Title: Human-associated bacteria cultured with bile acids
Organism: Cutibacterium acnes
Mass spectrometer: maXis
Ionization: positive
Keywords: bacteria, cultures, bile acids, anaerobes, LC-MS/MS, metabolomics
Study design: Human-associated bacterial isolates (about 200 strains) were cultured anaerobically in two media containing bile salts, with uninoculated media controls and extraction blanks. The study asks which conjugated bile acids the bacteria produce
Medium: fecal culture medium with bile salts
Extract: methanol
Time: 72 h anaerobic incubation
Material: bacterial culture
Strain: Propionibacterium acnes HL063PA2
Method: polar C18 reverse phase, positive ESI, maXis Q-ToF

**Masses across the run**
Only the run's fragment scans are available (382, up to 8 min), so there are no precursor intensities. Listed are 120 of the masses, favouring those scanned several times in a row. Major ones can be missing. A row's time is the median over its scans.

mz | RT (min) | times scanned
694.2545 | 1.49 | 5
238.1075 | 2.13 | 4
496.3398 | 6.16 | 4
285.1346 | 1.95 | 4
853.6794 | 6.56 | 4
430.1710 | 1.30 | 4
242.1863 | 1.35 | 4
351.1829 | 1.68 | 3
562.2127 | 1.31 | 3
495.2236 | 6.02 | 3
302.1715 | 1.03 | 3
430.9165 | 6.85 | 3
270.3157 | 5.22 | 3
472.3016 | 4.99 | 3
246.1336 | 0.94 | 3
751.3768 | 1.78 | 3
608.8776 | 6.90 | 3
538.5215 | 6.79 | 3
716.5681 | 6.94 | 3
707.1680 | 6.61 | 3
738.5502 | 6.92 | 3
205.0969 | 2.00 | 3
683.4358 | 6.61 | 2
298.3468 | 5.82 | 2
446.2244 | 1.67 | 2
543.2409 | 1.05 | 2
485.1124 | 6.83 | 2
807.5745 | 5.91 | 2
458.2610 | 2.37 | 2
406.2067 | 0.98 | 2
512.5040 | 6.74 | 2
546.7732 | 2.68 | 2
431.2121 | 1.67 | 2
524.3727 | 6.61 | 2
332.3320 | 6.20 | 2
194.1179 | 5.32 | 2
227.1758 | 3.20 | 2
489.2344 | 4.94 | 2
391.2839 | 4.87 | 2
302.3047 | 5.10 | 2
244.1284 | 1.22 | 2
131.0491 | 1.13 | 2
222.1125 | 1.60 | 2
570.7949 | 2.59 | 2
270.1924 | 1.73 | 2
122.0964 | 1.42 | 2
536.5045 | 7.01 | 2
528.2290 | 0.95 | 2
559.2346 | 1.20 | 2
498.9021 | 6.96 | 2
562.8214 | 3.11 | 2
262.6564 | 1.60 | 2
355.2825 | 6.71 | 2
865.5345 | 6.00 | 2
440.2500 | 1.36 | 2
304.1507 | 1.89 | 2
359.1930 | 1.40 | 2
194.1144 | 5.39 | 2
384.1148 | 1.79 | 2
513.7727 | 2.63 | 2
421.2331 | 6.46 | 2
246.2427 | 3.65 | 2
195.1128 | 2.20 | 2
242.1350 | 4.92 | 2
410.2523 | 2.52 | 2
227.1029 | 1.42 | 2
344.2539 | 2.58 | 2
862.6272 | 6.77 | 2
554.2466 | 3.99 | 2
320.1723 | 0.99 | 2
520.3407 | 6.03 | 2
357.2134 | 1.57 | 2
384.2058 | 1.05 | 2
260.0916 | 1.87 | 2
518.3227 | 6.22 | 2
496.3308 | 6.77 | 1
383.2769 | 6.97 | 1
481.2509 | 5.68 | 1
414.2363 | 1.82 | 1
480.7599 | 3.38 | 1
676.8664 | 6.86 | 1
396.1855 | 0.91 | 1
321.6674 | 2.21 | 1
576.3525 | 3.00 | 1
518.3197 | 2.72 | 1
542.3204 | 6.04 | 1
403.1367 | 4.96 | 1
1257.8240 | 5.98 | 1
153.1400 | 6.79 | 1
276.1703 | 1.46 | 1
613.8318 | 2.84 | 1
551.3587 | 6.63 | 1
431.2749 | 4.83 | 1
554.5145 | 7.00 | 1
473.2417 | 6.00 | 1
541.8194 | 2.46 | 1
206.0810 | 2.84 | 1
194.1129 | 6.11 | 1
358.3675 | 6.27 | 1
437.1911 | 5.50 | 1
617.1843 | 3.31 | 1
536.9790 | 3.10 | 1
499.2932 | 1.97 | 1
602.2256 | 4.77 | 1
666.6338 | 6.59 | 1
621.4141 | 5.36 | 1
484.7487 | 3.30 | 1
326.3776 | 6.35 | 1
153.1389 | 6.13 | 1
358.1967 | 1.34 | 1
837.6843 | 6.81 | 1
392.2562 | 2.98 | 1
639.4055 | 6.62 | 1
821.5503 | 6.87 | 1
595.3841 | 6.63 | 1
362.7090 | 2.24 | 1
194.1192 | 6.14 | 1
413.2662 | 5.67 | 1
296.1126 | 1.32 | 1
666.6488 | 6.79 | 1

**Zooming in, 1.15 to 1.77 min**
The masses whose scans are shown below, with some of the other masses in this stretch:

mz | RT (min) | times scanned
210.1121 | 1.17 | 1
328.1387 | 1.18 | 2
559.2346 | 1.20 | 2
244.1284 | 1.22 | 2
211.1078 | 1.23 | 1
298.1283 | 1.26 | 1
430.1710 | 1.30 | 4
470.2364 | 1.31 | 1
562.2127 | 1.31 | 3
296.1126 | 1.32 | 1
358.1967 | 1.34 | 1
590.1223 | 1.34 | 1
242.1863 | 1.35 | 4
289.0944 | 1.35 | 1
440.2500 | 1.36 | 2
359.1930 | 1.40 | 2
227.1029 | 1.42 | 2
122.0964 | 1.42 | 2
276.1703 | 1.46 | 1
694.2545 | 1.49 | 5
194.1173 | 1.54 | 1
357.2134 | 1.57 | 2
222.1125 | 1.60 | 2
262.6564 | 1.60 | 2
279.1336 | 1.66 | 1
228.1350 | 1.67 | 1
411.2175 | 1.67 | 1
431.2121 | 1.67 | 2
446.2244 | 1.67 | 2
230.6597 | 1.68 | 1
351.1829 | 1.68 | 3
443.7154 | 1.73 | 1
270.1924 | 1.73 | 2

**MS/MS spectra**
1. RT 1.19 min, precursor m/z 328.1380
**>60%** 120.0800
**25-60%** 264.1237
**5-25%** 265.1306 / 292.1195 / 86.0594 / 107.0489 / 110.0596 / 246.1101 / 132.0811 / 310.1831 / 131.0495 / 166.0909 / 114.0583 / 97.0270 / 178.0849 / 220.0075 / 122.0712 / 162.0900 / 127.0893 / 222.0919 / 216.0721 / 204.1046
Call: C15H22NO7+; most likely C15H21NO7 as [M+H]+. No structure assigned. This scan alone may not settle the call.
Assigned peaks: 86.0594 C4H8NO+; 107.0489 C7H7O+; 110.0596 C6H8NO+; 120.0800 C8H10N+; 131.0495 C9H7O+; 132.0811 C9H10N+; 264.1237 C14H18NO4+ loss of CH2O2 + H2O; 265.1306 C14H19NO4+•; 292.1195 C15H18NO5+ loss of 2 H2O

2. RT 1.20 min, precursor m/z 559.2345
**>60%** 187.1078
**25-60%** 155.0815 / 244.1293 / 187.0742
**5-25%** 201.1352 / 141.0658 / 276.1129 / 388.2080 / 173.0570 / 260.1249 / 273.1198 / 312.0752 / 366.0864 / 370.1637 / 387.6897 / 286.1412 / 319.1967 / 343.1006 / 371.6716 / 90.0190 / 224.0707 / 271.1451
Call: By mass alone: 141.0658 C6H9N2O2+. No confident formula. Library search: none.

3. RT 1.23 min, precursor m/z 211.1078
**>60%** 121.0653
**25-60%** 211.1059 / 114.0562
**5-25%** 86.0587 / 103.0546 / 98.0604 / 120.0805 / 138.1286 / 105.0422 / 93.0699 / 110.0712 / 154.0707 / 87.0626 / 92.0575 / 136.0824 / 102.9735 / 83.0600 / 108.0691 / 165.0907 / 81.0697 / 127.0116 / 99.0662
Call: C10H15N2O3+; most likely C10H14N2O3 as [M+H]+. No structure assigned.
Assigned peaks: 81.0697 C6H9+; 83.0600 C4H7N2+; 93.0699 C7H9+; 98.0604 C5H8NO+; 103.0546 C8H7+; 120.0805 C8H10N+ loss of C2H5NO3; 121.0653 C8H9O+ loss of C2H6N2O2; 211.1059 C10H15N2O3+ precursor

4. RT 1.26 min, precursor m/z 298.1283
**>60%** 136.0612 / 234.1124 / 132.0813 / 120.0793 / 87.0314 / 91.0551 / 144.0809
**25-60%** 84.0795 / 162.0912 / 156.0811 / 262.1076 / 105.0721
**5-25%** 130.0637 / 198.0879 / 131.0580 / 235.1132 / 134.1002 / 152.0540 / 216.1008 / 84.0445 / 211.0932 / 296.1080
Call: C14H20NO6+; most likely C14H19NO6 as [M+H]+. No structure assigned.
Assigned peaks: 84.0445 C4H6NO+; 91.0551 C7H7+; 132.0813 C9H10N+; 136.0612 C4H10NO4+; 144.0809 C10H10N+; 156.0811 C11H10N+; 162.0912 C10H12NO+; 198.0879 C10H14O4+•; 216.1008 C13H14NO2+; 234.1124 C13H16NO3+ loss of CH2O2 + H2O; 262.1076 C14H16NO4+ loss of 2 H2O
Structure candidates for C14H19NO6 [M+H]+, most likely first: 0.38 O=C(O)C(Cc1ccccc1)NCC1(O)OCC(O)C1O; 0.03 O=CC(O)C(O)C(O)CNC(Cc1ccccc1)C(=O)O (in silico); 0.59 none of these

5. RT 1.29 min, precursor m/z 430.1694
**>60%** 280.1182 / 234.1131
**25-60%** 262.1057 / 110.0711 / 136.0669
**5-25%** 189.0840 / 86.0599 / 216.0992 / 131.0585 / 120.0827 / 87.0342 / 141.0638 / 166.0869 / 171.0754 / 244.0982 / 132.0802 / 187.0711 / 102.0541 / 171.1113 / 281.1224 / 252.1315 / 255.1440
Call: C19H28NO10+; most likely C19H27NO10 as [M+H]+. No structure assigned. This scan alone may not settle the call.
Assigned peaks: 86.0599 C4H8NO+; 102.0541 C4H8NO2+; 132.0802 C9H10N+; 166.0869 C9H12NO2+; 234.1131 C13H16NO3+; 255.1440 C10H23O7+; 280.1182 C14H18NO5+

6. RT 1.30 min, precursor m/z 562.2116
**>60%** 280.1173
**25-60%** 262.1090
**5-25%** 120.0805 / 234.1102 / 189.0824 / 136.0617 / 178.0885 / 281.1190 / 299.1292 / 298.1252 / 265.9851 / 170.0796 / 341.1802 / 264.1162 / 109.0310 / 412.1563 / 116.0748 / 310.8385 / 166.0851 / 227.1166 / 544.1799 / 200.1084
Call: Ion formula probably C24H36NO14+. This scan alone may not settle the call.
Assigned peaks: 120.0805 C8H10N+; 280.1173 C14H18NO5+; 299.1292 C18H19O4+; 341.1802 C14H29O9+

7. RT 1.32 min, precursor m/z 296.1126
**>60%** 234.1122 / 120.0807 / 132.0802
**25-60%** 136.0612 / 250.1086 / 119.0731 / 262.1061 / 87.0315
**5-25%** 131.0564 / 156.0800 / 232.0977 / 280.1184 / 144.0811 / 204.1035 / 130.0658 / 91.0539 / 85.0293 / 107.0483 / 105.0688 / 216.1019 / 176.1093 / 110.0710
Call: [M+H]+ of C14H17NO6; a weak lead is 2-[[(1R)-1-carboxy-2-phenylethyl]amino]pentanedioic acid, O=C(O)CCC(NC(Cc1ccccc1)C(=O)O)C(=O)O or something close to it. Class: Carboxylic acids and derivatives.
Assigned peaks: 85.0293 C4H5O2+; 91.0539 C7H7+; 107.0483 C7H7O+; 119.0731 C8H9N+•; 120.0807 C8H10N+; 130.0658 C9H8N+; 132.0802 C9H10N+; 136.0612 C4H10NO4+; 144.0811 C10H10N+; 156.0800 C11H10N+; 216.1019 C13H14NO2+ loss of CH4O4; 232.0977 C13H14NO3+ loss of CH2O2 + H2O; 234.1122 C13H16NO3+ loss of CH2O3; 250.1086 C13H16NO4+ loss of CH2O2
Structure candidates for C14H17NO6 [M+H]+, most likely first: 0.20 2-[[(1R)-1-carboxy-2-phenylethyl]amino]pentanedioic acid, O=C(O)CCC(NC(Cc1ccccc1)C(=O)O)C(=O)O; 0.80 none of these

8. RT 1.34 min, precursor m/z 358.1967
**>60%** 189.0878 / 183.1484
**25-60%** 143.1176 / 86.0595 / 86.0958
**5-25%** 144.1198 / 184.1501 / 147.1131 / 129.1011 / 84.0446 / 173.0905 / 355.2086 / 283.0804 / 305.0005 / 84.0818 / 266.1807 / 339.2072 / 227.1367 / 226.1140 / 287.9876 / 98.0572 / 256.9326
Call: Ion formula probably C16H28N3O6+. This scan alone may not settle the call.
Assigned peaks: 84.0446 C4H6NO+; 86.0595 C4H8NO+; 86.0958 C5H12N+; 143.1176 C7H15N2O+; 147.1131 C6H15N2O2+; 183.1484 C10H19N2O+; 189.0878 C7H13N2O4+

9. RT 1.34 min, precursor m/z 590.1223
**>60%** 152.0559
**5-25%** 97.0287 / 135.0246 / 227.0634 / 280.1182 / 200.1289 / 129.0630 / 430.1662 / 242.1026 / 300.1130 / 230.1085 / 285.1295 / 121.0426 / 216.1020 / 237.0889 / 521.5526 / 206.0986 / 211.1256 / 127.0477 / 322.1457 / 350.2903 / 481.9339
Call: Ion formula probably C19H25N7O13P+.
Assigned peaks: 97.0287 C5H5O2+; 200.1289 C10H18NO3+
Structure candidates for C19H24N7O13P [M+H]+, most likely first: 0.16 Nc1nc2c(ncn2C2OC(CO)C(OP(=O)(O)OCC3OC(n4ccc(=O)[nH]c4=O)C(O)C3O)C2O)c(=O)[nH]1; 0.14 N=c1nc(O)c2ncn(C3OC(COP(=O)(O)OC4C(O)C(CO)OC4n4ccc(O)nc4=O)C(O)C3O)c2[nH]1; 0.05 Nc1nc2c(ncn2C2OC(COP(=O)(O)OC3C(CO)OC(n4ccc(=O)[nH]c4=O)C3O)C(O)C2O)c(=O)[nH]1; 0.04 Nc1nc2c(ncn2C2OC(COP(=O)(O)OCC3OC(n4ccc(=O)[nH]c4=O)C(O)C3O)C(O)C2O)c(=O)[nH]1; 0.61 none of these

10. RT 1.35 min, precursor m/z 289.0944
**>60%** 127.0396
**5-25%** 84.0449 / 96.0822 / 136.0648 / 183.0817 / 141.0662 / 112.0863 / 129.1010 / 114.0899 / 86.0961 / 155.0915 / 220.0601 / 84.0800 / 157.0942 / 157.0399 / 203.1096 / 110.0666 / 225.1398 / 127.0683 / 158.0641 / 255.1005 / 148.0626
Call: By mass alone: 127.0396 C6H7O3+, 112.0863 C5H10N3+, 86.0961 C5H12N+, 84.0800 C5H10N+, 84.0449 C4H6NO+. No confident formula. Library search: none.

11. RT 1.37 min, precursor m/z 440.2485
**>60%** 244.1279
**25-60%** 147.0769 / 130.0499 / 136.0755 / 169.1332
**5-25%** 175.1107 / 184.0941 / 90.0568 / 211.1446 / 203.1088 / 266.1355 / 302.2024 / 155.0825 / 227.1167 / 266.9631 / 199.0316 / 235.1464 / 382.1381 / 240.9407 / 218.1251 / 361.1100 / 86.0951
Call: C20H34N5O6+; most likely C20H33N5O6 as [M+H]+. No structure assigned. This scan alone may not settle the call.
Assigned peaks: 130.0499 C5H8NO3+; 136.0755 C8H10NO+; 147.0769 C5H11N2O3+; 155.0825 C7H11N2O2+; 169.1332 C9H17N2O+; 211.1446 C11H19N2O2+; 218.1251 C7H16N5O3+; 244.1279 C10H18N3O4+; 266.1355 C9H20N3O6+
Structure candidates for C20H33N5O6 [M+H]+, most likely first: 0.17 CC(C)C(NC(=O)C1CCCN1)C(=O)N1CCCC1C(=O)NC(CCC(N)=O)C(=O)O (in silico); 0.83 none of these

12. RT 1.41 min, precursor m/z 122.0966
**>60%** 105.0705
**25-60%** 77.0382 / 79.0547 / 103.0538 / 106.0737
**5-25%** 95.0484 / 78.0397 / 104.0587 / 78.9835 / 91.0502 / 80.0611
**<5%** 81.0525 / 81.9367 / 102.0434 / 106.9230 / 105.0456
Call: Losses from the precursor: NH3 to 105.0705, C2H7N to 77.0382. Candidate ion formulas, none certain: C8H12N+, score 0.91. If right, neutral C8H11N, [M+H]+. Under C8H12N+: fragments: 105.0705 C8H9+, 79.0547 C6H7+, 77.0382 C6H5+. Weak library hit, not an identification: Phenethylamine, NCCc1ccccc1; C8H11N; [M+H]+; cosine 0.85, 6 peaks.

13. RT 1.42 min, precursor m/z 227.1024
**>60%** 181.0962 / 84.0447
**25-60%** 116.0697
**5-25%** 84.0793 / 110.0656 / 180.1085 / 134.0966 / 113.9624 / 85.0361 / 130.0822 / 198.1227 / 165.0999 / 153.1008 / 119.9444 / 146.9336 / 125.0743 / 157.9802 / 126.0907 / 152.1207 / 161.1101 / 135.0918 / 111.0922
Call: C10H15N2O4+; most likely C10H14N2O4 as [M+H]+. No structure assigned. Class: Carboxylic acids and derivatives.
Assigned peaks: 84.0447 C4H6NO+; 111.0922 C6H11N2+; 116.0697 C5H10NO2+; 126.0907 C7H12NO+; 134.0966 C9H12N+ loss of CH3NO4; 135.0918 C8H11N2+ loss of C2H4O4; 181.0962 C9H13N2O2+ loss of CH2O2

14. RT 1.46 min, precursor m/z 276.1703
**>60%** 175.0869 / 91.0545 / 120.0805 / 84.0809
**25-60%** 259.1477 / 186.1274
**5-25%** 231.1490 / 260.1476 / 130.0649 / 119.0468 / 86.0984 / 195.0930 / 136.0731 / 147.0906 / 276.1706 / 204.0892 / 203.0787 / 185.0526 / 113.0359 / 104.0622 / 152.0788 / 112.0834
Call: C15H22N3O2+; most likely C15H21N3O2 as [M+H]+. No structure assigned.
Assigned peaks: 84.0809 C5H10N+; 91.0545 C7H7+; 104.0622 C8H8+•; 120.0805 C8H10N+; 130.0649 C9H8N+; 175.0869 C10H11N2O+; 186.1274 C13H16N+ loss of C2H6N2O2; 204.0892 C11H12N2O2+•; 231.1490 C14H19N2O+ loss of CH3NO; 276.1706 C15H22N3O2+ precursor

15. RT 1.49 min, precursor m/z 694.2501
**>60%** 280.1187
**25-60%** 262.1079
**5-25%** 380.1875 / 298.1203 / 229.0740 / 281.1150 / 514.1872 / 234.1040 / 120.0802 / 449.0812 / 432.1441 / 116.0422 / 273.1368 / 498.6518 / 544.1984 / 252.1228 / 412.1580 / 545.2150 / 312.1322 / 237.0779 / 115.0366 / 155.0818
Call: Losses from the precursor: C6H12O6 to 514.1872. By mass alone: 120.0802 C8H10N+. No confident formula. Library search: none.

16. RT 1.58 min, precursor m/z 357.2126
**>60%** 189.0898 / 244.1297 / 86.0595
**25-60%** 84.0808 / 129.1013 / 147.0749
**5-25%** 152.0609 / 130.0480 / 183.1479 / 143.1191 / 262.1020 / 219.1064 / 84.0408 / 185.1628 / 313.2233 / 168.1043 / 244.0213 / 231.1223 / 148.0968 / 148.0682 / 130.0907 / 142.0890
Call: [M+H]+ of C16H28N4O5; a weak lead is Ile-Pro-Gln, CCC(C)C(N)C(=O)N1CCCC1C(=O)NC(CCC(N)=O)C(=O)O or something close to it. This scan alone may not settle the call.
Assigned peaks: 84.0808 C5H10N+; 86.0595 C4H8NO+; 129.1013 C6H13N2O+; 148.0968 C6H14NO3+; 189.0898 C10H11N3O+•; 231.1223 C11H19O5+; 244.1297 C10H18N3O4+; 313.2233 C15H29N4O3+ loss of CO2
Structure candidates for C16H28N4O5 [M+H]+, most likely first: 0.31 Ile-Pro-Gln, CCC(C)C(N)C(=O)N1CCCC1C(=O)NC(CCC(N)=O)C(=O)O; 0.16 Leu-Pro-Gln, CC(C)CC(N)C(=O)N1CCCC1C(=O)NC(CCC(N)=O)C(=O)O; 0.53 none of these

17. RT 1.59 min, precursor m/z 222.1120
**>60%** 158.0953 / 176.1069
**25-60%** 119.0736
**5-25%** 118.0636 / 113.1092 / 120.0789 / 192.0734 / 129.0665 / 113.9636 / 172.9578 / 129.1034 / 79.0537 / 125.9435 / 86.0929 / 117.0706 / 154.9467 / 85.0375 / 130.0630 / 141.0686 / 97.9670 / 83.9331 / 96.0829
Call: C12H16NO3+; most likely C12H15NO3 as [M+H]+. No structure assigned.

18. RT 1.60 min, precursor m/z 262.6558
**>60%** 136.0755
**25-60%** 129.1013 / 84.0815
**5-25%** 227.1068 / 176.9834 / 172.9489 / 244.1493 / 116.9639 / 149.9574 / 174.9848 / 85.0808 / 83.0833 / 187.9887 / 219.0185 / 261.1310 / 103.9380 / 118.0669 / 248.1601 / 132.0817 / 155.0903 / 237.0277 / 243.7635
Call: No confident formula. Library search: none.

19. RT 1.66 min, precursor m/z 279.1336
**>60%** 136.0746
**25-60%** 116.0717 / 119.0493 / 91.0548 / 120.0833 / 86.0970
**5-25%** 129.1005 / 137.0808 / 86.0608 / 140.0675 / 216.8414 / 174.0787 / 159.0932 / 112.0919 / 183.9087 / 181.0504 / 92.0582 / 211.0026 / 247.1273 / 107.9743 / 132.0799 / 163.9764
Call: C14H19N2O4+; most likely C14H18N2O4 as [M+H]+. No structure assigned.

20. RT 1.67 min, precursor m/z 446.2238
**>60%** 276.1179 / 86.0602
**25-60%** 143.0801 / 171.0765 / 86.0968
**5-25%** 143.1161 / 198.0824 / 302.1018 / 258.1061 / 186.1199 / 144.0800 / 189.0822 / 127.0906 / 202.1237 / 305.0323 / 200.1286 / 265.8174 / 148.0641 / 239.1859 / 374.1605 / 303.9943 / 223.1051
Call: C18H32N5O8+; most likely C18H31N5O8 as [M+H]+. No structure assigned. This scan alone may not settle the call.
Assigned peaks: 86.0602 C4H8NO+; 86.0968 C5H12N+; 144.0800 C10H10N+; 171.0765 C7H11N2O3+; 200.1286 C10H18NO3+; 202.1237 C13H16NO+; 239.1859 C12H23N4O+; 276.1179 C10H18N3O6+; 302.1018 C16H16NO5+
Structure candidates for C18H31N5O8 [M+H]+, most likely first: 0.07 CC(C)CC(NC(=O)CN)C(=O)N1CC(O)CC1C(=O)NCC(=O)NC(CO)C(=O)O (in silico); 0.03 CCC(C)C(NC(=O)CN)C(=O)N1CC(O)CC1C(=O)NCC(=O)NC(CO)C(=O)O (in silico); 0.90 none of these

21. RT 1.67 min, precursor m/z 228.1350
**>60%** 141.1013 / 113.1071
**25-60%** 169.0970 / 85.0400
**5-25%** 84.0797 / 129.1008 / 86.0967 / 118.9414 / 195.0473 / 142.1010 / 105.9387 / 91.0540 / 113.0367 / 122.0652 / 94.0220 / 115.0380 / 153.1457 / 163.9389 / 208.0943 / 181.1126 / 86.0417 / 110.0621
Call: C10H18N3O3+; most likely C10H17N3O3 as [M+H]+. No structure assigned. Class: Carboxylic acids and derivatives. This scan alone may not settle the call.
Assigned peaks: 85.0400 C3H5N2O+; 86.0967 C5H12N+; 91.0540 C7H7+; 113.1071 C6H13N2+; 115.0380 C5H7O3+; 141.1013 C7H13N2O+ loss of C3H5NO2; 169.0970 C8H13N2O2+ loss of C2H5NO
Structure candidates for C10H17N3O3 [M+H]+, most likely first: 0.12 CC(C)CC1NC(=O)C(CC(N)=O)NC1=O; 0.12 Cordycedipeptide A, CCC(C)C1NC(=O)C(CC(N)=O)NC1=O; 0.76 none of these

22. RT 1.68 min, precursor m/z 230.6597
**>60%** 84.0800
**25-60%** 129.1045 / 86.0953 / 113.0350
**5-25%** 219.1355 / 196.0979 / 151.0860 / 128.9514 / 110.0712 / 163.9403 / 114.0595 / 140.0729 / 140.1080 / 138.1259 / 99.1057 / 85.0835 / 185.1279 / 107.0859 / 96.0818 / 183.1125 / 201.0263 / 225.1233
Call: No confident formula. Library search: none.

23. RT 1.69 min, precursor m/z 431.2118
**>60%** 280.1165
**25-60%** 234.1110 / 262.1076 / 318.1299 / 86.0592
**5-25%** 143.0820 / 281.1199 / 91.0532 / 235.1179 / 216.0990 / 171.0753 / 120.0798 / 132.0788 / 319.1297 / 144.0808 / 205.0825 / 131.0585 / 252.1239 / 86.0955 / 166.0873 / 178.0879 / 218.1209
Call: By mass alone: 144.0808 C10H10N+, 120.0798 C8H10N+, 86.0955 C5H12N+, 86.0592 C4H8NO+. No confident formula. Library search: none.

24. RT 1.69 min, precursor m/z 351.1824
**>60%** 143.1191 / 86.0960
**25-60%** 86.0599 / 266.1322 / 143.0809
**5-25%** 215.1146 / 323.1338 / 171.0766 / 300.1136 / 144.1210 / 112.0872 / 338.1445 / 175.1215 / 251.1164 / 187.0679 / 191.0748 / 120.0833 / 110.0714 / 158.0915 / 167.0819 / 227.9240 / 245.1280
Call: Ion formula probably C19H28ClN2O2+. This scan alone may not settle the call.

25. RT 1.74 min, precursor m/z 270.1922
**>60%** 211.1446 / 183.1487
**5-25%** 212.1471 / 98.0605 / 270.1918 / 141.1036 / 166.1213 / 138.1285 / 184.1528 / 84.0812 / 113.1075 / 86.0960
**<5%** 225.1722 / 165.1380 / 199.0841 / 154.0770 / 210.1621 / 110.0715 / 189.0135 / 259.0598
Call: [M+H]+ of C12H23N5O2; a weak lead is cyclo(L-Leu-Arg), CC(C)CC1NC(=O)C(CCCNC(=N)N)NC1=O or something close to it. Class: Carboxylic acids and derivatives.
Assigned peaks: 84.0812 C5H10N+; 86.0960 C5H12N+; 98.0605 C5H8NO+; 113.1075 C6H13N2+; 138.1285 C9H16N+; 165.1380 C10H17N2+; 166.1213 C8H14N4+•; 183.1487 C10H19N2O+ loss of C2H5N3O; 211.1446 C11H19N2O2+ loss of CH5N3; 225.1722 C11H21N4O+ loss of CH3NO; 270.1918 C12H24N5O2+ precursor
Structure candidates for C12H23N5O2 [M+H]+, most likely first: 0.44 cyclo(L-Leu-Arg), CC(C)CC1NC(=O)C(CCCNC(=N)N)NC1=O; 0.07 CCC(C)C1NC(=O)C(CCCNC(=N)N)NC1=O (in silico); 0.49 none of these

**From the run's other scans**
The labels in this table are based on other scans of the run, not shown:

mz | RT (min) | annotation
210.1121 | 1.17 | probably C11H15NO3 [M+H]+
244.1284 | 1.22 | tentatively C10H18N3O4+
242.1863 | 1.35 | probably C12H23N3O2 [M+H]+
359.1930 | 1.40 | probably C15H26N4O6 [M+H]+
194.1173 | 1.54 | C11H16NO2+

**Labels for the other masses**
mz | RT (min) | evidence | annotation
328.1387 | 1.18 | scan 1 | probably C15H21NO7 [M+H]+
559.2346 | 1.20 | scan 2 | unlabelled
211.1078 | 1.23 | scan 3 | probably C10H14N2O3 [M+H]+
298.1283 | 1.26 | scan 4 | probably C14H19NO6 [M+H]+
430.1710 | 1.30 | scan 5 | probably C19H27NO10 [M+H]+
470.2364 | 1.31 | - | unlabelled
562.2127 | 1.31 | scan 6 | tentatively C24H36NO14+
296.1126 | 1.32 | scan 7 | tentatively 2-[[(1R)-1-carboxy-2-phenylethyl]amino]pentanedioic acid or an isomer, C14H17NO6 [M+H]+
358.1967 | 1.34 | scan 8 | tentatively C16H28N3O6+
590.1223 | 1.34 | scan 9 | tentatively C19H25N7O13P+
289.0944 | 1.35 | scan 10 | unlabelled
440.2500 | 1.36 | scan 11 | probably C20H33N5O6 [M+H]+
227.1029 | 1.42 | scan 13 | probably C10H14N2O4 [M+H]+
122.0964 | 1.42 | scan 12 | unlabelled
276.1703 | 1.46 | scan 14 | probably C15H21N3O2 [M+H]+
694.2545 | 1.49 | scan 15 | unlabelled
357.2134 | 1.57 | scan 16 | tentatively Ile-Pro-Gln or an isomer, C16H28N4O5 [M+H]+
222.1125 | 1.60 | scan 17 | probably C12H15NO3 [M+H]+
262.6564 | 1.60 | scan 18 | unlabelled
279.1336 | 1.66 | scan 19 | probably C14H18N2O4 [M+H]+
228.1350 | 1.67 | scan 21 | probably C10H17N3O3 [M+H]+
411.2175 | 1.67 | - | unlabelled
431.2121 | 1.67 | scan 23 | unlabelled
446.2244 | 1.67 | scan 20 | probably C18H31N5O8 [M+H]+
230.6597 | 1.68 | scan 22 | unlabelled
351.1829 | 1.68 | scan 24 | tentatively C19H28ClN2O2+
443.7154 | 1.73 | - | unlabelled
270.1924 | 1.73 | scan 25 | tentatively cyclo(L-Leu-Arg) or an isomer, C12H23N5O2 [M+H]+